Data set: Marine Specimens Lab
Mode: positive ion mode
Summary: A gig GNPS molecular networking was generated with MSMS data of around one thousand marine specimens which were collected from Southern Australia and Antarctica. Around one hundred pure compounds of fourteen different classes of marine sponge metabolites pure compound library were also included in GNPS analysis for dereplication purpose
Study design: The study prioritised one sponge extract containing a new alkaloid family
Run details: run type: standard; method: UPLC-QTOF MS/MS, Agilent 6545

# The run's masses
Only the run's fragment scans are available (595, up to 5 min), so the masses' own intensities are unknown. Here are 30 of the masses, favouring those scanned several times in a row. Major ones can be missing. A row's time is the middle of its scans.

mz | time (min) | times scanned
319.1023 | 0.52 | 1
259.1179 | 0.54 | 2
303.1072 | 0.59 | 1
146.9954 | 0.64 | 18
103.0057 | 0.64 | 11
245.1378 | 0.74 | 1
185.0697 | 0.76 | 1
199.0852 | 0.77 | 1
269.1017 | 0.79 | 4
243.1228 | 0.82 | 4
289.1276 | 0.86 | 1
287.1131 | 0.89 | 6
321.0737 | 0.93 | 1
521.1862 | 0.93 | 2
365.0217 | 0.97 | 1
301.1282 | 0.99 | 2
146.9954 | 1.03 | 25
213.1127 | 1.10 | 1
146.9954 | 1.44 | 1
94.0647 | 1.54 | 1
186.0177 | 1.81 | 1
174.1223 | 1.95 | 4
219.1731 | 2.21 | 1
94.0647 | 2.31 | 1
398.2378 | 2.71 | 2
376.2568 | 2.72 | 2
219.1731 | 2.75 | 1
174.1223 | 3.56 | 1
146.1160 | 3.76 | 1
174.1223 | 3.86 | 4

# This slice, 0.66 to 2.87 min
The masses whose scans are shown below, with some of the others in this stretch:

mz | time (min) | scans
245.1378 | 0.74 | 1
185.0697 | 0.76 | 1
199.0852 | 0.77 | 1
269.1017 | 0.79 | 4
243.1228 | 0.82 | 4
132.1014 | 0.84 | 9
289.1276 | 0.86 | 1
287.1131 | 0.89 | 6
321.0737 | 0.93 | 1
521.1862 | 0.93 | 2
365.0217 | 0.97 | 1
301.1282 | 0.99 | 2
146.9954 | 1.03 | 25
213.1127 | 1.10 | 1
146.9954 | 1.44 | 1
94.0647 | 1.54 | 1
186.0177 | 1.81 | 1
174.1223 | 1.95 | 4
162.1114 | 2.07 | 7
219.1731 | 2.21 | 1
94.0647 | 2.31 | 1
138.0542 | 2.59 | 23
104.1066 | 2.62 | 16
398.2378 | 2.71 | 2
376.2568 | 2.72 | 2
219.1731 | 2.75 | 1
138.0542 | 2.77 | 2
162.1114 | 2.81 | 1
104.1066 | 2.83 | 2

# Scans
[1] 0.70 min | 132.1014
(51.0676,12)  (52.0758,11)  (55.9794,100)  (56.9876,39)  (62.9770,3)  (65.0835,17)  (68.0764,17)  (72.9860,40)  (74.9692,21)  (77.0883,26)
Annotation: Composition C6H14NO2+; not identified further. Much of the strong signal is not assigned to this ion.

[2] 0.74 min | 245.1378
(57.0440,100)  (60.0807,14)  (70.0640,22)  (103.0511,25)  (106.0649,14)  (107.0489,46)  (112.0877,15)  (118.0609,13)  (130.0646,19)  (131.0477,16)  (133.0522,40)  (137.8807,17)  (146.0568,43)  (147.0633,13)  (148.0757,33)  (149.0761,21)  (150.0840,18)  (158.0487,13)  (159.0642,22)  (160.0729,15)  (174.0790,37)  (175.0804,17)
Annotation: Low-mass fragments fit 106.0649 C7H8N+, 70.0640 C4H8N+, 60.0807 C3H10N+, 57.0440 C2H5N2+. Often a marker: 70.0640 (proline immonium); isomers are possible. No formula scored well. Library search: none.

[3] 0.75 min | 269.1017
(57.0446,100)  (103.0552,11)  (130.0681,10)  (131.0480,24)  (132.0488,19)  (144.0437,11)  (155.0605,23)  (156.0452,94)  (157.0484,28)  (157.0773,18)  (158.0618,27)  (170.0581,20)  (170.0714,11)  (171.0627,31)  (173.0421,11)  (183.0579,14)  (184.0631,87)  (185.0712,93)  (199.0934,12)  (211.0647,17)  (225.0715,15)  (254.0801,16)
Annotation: Best ion formula, uncertain: C14H13N4O2+. Another ion of the same compound would help confirm this. Confidence 0.68.
Annotated peaks:
185.0712: C11H9N2O+ (C3H4N2O lost)
170.0714: C10H8N3+ (C4H5NO2 lost)
157.0773: C10H9N2+ (C4H4N2O2 lost)
156.0452: C10H6NO+ (C4H7N3O lost)
155.0605: C10H7N2+ (C4H6N2O2 lost)
144.0437: C9H6NO+ (C5H7N3O lost)
131.0480: C9H7O+ (C5H6N4O lost)
103.0552: C8H7+ (C6H6N4O2 lost)
57.0446: C2H5N2+

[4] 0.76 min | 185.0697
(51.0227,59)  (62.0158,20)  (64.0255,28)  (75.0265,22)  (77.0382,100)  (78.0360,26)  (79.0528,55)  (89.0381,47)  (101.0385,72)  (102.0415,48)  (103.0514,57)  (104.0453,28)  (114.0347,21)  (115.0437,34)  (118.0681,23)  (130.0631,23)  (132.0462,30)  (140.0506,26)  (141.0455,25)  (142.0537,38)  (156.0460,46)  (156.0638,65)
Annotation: Low-mass fragments fit 101.0385 C8H5+. No formula scored well. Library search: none.

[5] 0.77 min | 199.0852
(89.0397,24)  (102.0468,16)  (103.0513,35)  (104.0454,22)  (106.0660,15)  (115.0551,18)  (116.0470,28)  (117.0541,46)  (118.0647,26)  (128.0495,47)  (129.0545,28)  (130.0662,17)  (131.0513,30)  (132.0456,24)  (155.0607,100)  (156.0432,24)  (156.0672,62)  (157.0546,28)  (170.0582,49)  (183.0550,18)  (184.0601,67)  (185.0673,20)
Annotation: Best ion formula, uncertain: C12H11N2O+. Confidence 0.86.
Annotated peaks:
183.0550: C11H7N2O+ (CH4 lost)
156.0432: C10H6NO+ (C2H5N lost)
155.0607: C10H7N2+ (C2H4O lost)
132.0456: C8H6NO+ (C4H5N lost)
130.0662: C9H8N+ (C3H3NO lost)
128.0495: C9H6N+ (C3H5NO lost)
118.0647: C8H8N+ (C4H3NO lost)
115.0551: C9H7+ (C3H4N2O lost)
106.0660: C7H8N+ (C5H3NO lost)
89.0397: C7H5+ (C5H6N2O lost)
Possible structures for C12H10N2O [M+H]+ (probability):
Harmol, Cc1[nH]ccc2c1[nH]c1cc(=O)ccc12: 0.19
not listed: 0.81

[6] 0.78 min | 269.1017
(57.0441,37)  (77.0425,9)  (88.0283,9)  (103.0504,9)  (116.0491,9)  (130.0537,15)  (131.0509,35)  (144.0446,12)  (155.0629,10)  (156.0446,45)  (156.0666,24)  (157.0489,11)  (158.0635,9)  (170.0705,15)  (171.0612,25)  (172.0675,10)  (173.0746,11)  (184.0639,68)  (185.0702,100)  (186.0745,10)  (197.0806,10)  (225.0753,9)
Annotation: Best ion formula, uncertain: C14H13N4O2+. Another ion of the same compound would help confirm this. Confidence 0.69.
Annotated peaks:
225.0753: C12H9N4O+ (C2H4O lost)
197.0806: C11H9N4+ (C3H4O2 lost)
185.0702: C11H9N2O+ (C3H4N2O lost)
170.0705: C10H8N3+ (C4H5NO2 lost)
156.0446: C10H6NO+ (C4H7N3O lost)
144.0446: C9H6NO+ (C5H7N3O lost)
116.0491: C8H6N+ (C6H7N3O2 lost)
103.0504: C3H7N2O2+ (C11H6N2 lost)
57.0441: C2H5N2+

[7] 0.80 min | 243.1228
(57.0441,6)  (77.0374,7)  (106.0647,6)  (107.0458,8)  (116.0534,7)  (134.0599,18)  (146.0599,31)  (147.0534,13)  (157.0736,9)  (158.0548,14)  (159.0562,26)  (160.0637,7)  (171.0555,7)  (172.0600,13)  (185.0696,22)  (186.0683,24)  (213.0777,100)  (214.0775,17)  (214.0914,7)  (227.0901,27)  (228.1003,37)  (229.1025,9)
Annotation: Low-mass fragments fit 57.0441 C2H5N2+. Candidate ion formulas, none certain: C13H15N4O+ 0.32. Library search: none.

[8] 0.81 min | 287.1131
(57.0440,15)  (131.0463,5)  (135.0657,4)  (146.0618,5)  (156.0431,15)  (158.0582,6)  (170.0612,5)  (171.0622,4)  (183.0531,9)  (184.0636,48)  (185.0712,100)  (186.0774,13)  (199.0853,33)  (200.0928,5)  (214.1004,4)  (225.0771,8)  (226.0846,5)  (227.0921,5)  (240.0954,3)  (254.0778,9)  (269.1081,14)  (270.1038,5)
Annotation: Likely formula C14H14N4O3 ([M+H]+, ion C14H15N4O3+). Confidence 0.75.
Annotated peaks:
227.0921: C12H11N4O+ (C2H4O2 lost)
225.0771: C12H9N4O+ (C2H6O2 lost)
199.0853: C12H11N2O+ (C2H4N2O2 lost)
185.0712: C11H9N2O+ (C3H6N2O2 lost)
170.0612: C11H8NO+ (C3H7N3O2 lost)
131.0463: C4H7N2O3+ (C10H8N2 lost)
57.0440: C2H5N2+

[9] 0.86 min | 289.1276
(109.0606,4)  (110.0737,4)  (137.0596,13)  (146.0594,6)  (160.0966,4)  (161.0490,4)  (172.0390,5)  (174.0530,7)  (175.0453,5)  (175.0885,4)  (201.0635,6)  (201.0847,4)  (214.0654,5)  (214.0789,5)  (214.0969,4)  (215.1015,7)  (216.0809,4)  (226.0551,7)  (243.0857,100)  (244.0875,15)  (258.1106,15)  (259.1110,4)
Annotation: Neutral losses: C2H6O to 243.0857. Candidate ion formulas, none certain: C14H17N4O3+ 0.10. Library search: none.

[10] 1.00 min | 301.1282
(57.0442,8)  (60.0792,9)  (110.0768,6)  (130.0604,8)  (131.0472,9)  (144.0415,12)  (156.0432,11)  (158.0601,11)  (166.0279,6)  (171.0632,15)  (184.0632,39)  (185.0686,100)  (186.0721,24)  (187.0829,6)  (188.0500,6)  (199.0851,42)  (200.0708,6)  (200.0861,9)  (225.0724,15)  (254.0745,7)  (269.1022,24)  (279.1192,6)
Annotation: Neutral losses: CH4O to 269.1022. Low-mass fragments fit 60.0792 C3H10N+, 57.0442 C2H5N2+. No formula scored well. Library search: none.

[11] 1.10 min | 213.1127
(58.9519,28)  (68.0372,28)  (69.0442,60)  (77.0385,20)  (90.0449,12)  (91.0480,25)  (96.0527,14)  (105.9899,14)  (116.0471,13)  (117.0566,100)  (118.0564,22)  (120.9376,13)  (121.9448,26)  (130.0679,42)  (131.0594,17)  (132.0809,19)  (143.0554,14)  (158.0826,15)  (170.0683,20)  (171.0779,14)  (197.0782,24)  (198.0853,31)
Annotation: Best ion formula, uncertain: C12H13N4+. Much of the strong signal is not assigned to this ion.

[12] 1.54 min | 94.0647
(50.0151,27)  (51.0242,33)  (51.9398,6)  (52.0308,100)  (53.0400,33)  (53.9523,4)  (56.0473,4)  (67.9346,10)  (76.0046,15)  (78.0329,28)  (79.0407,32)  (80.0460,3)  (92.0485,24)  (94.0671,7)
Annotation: Composition C6H8N+; not identified further. Confidence 1.00. Likely class: Pyridines and derivatives. May be an in-source fragment.
Annotated peaks:
78.0329: C5H4N+ (CH4 lost)
51.0242: C4H3+ (C2H5N lost)

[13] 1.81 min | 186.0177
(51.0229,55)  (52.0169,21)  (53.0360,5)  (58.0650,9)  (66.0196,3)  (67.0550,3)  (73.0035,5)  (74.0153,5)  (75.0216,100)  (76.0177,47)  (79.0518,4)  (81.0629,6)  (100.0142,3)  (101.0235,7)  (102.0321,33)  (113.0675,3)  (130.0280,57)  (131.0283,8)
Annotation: Low-mass fragments fit 51.0229 C4H3+. No formula scored well. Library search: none.

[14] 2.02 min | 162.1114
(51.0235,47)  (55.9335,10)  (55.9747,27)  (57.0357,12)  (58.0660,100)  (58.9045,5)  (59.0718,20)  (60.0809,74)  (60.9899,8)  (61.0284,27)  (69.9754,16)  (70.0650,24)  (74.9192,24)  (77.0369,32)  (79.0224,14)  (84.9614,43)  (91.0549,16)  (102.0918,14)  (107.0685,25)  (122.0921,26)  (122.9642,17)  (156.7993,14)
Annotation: Composition C7H16NO3+; not identified further. Confidence 0.97.
Annotated peaks:
102.0918: C5H12NO+ (C2H4O2 lost)
91.0549: C7H7+
70.0650: C4H8N+ (C3H8O3 lost)
61.0284: C2H5O2+ (C5H11NO lost)
60.0809: C3H10N+ (C4H6O3 lost)
58.0660: C3H8N+ (C4H8O3 lost)
51.0235: C4H3+

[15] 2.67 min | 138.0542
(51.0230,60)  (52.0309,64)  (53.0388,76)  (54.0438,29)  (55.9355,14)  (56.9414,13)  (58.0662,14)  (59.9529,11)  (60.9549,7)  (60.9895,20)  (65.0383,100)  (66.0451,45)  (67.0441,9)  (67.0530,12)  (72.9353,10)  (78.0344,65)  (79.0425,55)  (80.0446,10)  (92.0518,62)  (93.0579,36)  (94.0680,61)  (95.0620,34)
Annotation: Composition C7H8NO2+; not identified further. Confidence 1.00. Likely class: Pyridines and derivatives.
Annotated peaks:
78.0344: C5H4N+ (C2H4O2 lost)
67.0530: C5H7+ (C2HNO2 lost)
65.0383: C5H5+ (C2H3NO2 lost)
53.0388: C4H5+ (C3H3NO2 lost)
51.0230: C4H3+ (C3H5NO2 lost)

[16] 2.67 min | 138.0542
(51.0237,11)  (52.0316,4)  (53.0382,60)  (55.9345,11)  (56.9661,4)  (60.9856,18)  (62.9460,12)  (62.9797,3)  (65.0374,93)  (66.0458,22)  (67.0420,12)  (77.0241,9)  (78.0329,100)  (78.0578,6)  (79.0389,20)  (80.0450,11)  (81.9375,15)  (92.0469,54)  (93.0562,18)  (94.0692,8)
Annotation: Composition C7H8NO2+; not identified further. Confidence 1.00. Likely class: Pyridines and derivatives.
Annotated peaks:
78.0329: C5H4N+ (C2H4O2 lost)
65.0374: C5H5+ (C2H3NO2 lost)
53.0382: C4H5+ (C3H3NO2 lost)
51.0237: C4H3+ (C3H5NO2 lost)

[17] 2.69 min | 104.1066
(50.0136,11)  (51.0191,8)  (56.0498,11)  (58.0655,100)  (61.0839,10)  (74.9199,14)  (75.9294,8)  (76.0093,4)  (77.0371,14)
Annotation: Composition C5H14NO+; not identified further. Confidence 1.00. Likely class: Organonitrogen compounds.
Annotated peaks:
58.0655: C3H8N+ (C2H6O lost)
56.0498: C3H6N+

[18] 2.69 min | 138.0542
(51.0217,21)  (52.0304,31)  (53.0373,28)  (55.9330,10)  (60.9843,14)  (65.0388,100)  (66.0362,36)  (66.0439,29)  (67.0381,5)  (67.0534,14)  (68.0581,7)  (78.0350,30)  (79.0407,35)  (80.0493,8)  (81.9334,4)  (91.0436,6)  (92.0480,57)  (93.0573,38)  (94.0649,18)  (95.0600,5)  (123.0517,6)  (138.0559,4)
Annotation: Composition C7H8NO2+; not identified further. Confidence 1.00. Likely class: Pyridines and derivatives.
Annotated peaks:
138.0559: C7H8NO2+ precursor
94.0649: C6H8N+ (CO2 lost)
92.0480: C6H6N+ (CH2O2 lost)
80.0493: C5H6N+ (C2H2O2 lost)
78.0350: C5H4N+ (C2H4O2 lost)
67.0534: C5H7+ (C2HNO2 lost)
65.0388: C5H5+ (C2H3NO2 lost)
53.0373: C4H5+ (C3H3NO2 lost)
51.0217: C4H3+ (C3H5NO2 lost)

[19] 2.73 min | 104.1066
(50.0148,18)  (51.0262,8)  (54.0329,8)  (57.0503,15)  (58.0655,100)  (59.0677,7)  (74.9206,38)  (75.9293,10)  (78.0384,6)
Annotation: Composition C5H14NO+; not identified further. Confidence 1.00. Likely class: Organonitrogen compounds.
Annotated peaks:
58.0655: C3H8N+ (C2H6O lost)

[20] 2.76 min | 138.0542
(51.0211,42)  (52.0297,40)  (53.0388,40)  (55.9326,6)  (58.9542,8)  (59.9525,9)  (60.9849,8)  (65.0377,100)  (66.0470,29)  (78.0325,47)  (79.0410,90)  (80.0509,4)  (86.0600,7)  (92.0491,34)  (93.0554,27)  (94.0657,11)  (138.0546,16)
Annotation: Composition C7H8NO2+; not identified further. Confidence 1.00. Likely class: Pyridines and derivatives.
Annotated peaks:
138.0546: C7H8NO2+ precursor
94.0657: C6H8N+ (CO2 lost)
92.0491: C6H6N+ (CH2O2 lost)
78.0325: C5H4N+ (C2H4O2 lost)
65.0377: C5H5+ (C2H3NO2 lost)
53.0388: C4H5+ (C3H3NO2 lost)

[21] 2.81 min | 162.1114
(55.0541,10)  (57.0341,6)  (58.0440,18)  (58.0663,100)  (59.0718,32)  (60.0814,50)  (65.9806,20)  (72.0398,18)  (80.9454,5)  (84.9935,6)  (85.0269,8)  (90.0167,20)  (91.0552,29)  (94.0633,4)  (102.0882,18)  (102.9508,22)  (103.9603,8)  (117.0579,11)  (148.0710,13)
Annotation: Composition C7H16NO3+; not identified further. Confidence 0.98.
Annotated peaks:
91.0552: C7H7+
85.0269: C4H5O2+
60.0814: C3H10N+ (C4H6O3 lost)
58.0663: C3H8N+ (C4H8O3 lost)
57.0341: C3H5O+ (C4H11NO2 lost)
55.0541: C4H7+ (C3H9NO3 lost)

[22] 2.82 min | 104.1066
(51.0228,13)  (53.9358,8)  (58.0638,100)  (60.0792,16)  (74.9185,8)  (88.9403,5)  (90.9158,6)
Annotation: Composition C5H14NO+; not identified further. Confidence 1.00. Likely class: Organonitrogen compounds.
Annotated peaks:
60.0792: C3H10N+ (C2H4O lost)
58.0638: C3H8N+ (C2H6O lost)

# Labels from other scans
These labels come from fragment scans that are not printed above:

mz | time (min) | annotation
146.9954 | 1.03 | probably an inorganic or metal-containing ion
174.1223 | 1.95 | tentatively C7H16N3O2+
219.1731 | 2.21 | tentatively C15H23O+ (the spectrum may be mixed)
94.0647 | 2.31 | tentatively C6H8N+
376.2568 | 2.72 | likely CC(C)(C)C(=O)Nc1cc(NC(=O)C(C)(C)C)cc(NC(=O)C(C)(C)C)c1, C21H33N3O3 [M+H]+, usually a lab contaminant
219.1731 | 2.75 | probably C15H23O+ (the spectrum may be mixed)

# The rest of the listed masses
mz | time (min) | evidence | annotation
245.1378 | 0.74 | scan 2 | unknown
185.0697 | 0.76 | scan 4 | unknown
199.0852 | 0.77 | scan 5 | tentatively C12H11N2O+
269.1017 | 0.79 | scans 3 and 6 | tentatively C14H13N4O2+
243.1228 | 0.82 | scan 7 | unknown
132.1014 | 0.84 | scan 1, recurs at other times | probably C6H14NO2+ (the spectrum may be mixed) (perhaps background, or a peak's tail)
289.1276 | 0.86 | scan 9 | unknown
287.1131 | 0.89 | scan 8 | probably C14H14N4O3 [M+H]+
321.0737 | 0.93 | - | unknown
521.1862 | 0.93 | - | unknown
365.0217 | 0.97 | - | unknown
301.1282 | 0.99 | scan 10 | unknown
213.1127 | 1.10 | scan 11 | tentatively C12H13N4+ (the spectrum may be mixed)
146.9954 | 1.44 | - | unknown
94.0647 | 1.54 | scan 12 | C6H8N+
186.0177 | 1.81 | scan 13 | unknown
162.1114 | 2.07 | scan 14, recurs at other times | C7H16NO3+ (perhaps background, or a peak's tail)
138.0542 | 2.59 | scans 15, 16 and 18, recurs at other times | C7H8NO2+ (perhaps background, or a peak's tail)
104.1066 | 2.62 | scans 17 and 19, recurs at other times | C5H14NO+ (perhaps background, or a peak's tail)
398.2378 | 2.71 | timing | probably [M+Na]+ of the molecule that gives 376.2568 (C21H33N3O3), usually a lab contaminant
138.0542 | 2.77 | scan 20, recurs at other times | C7H8NO2+ (perhaps background, or a peak's tail)
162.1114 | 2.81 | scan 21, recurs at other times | C7H16NO3+ (perhaps background, or a peak's tail)
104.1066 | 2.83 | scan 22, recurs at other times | C5H14NO+ (perhaps background, or a peak's tail)

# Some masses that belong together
- At 2.72 min, 2 masses probably come from one molecule, likely CC(C)(C)C(=O)Nc1cc(NC(=O)C(C)(C)C)cc(NC(=O)C(C)(C)C)c1 (C21H33N3O3), usually a lab contaminant: 376.2568 [M+H]+ and 398.2378 [M+Na]+.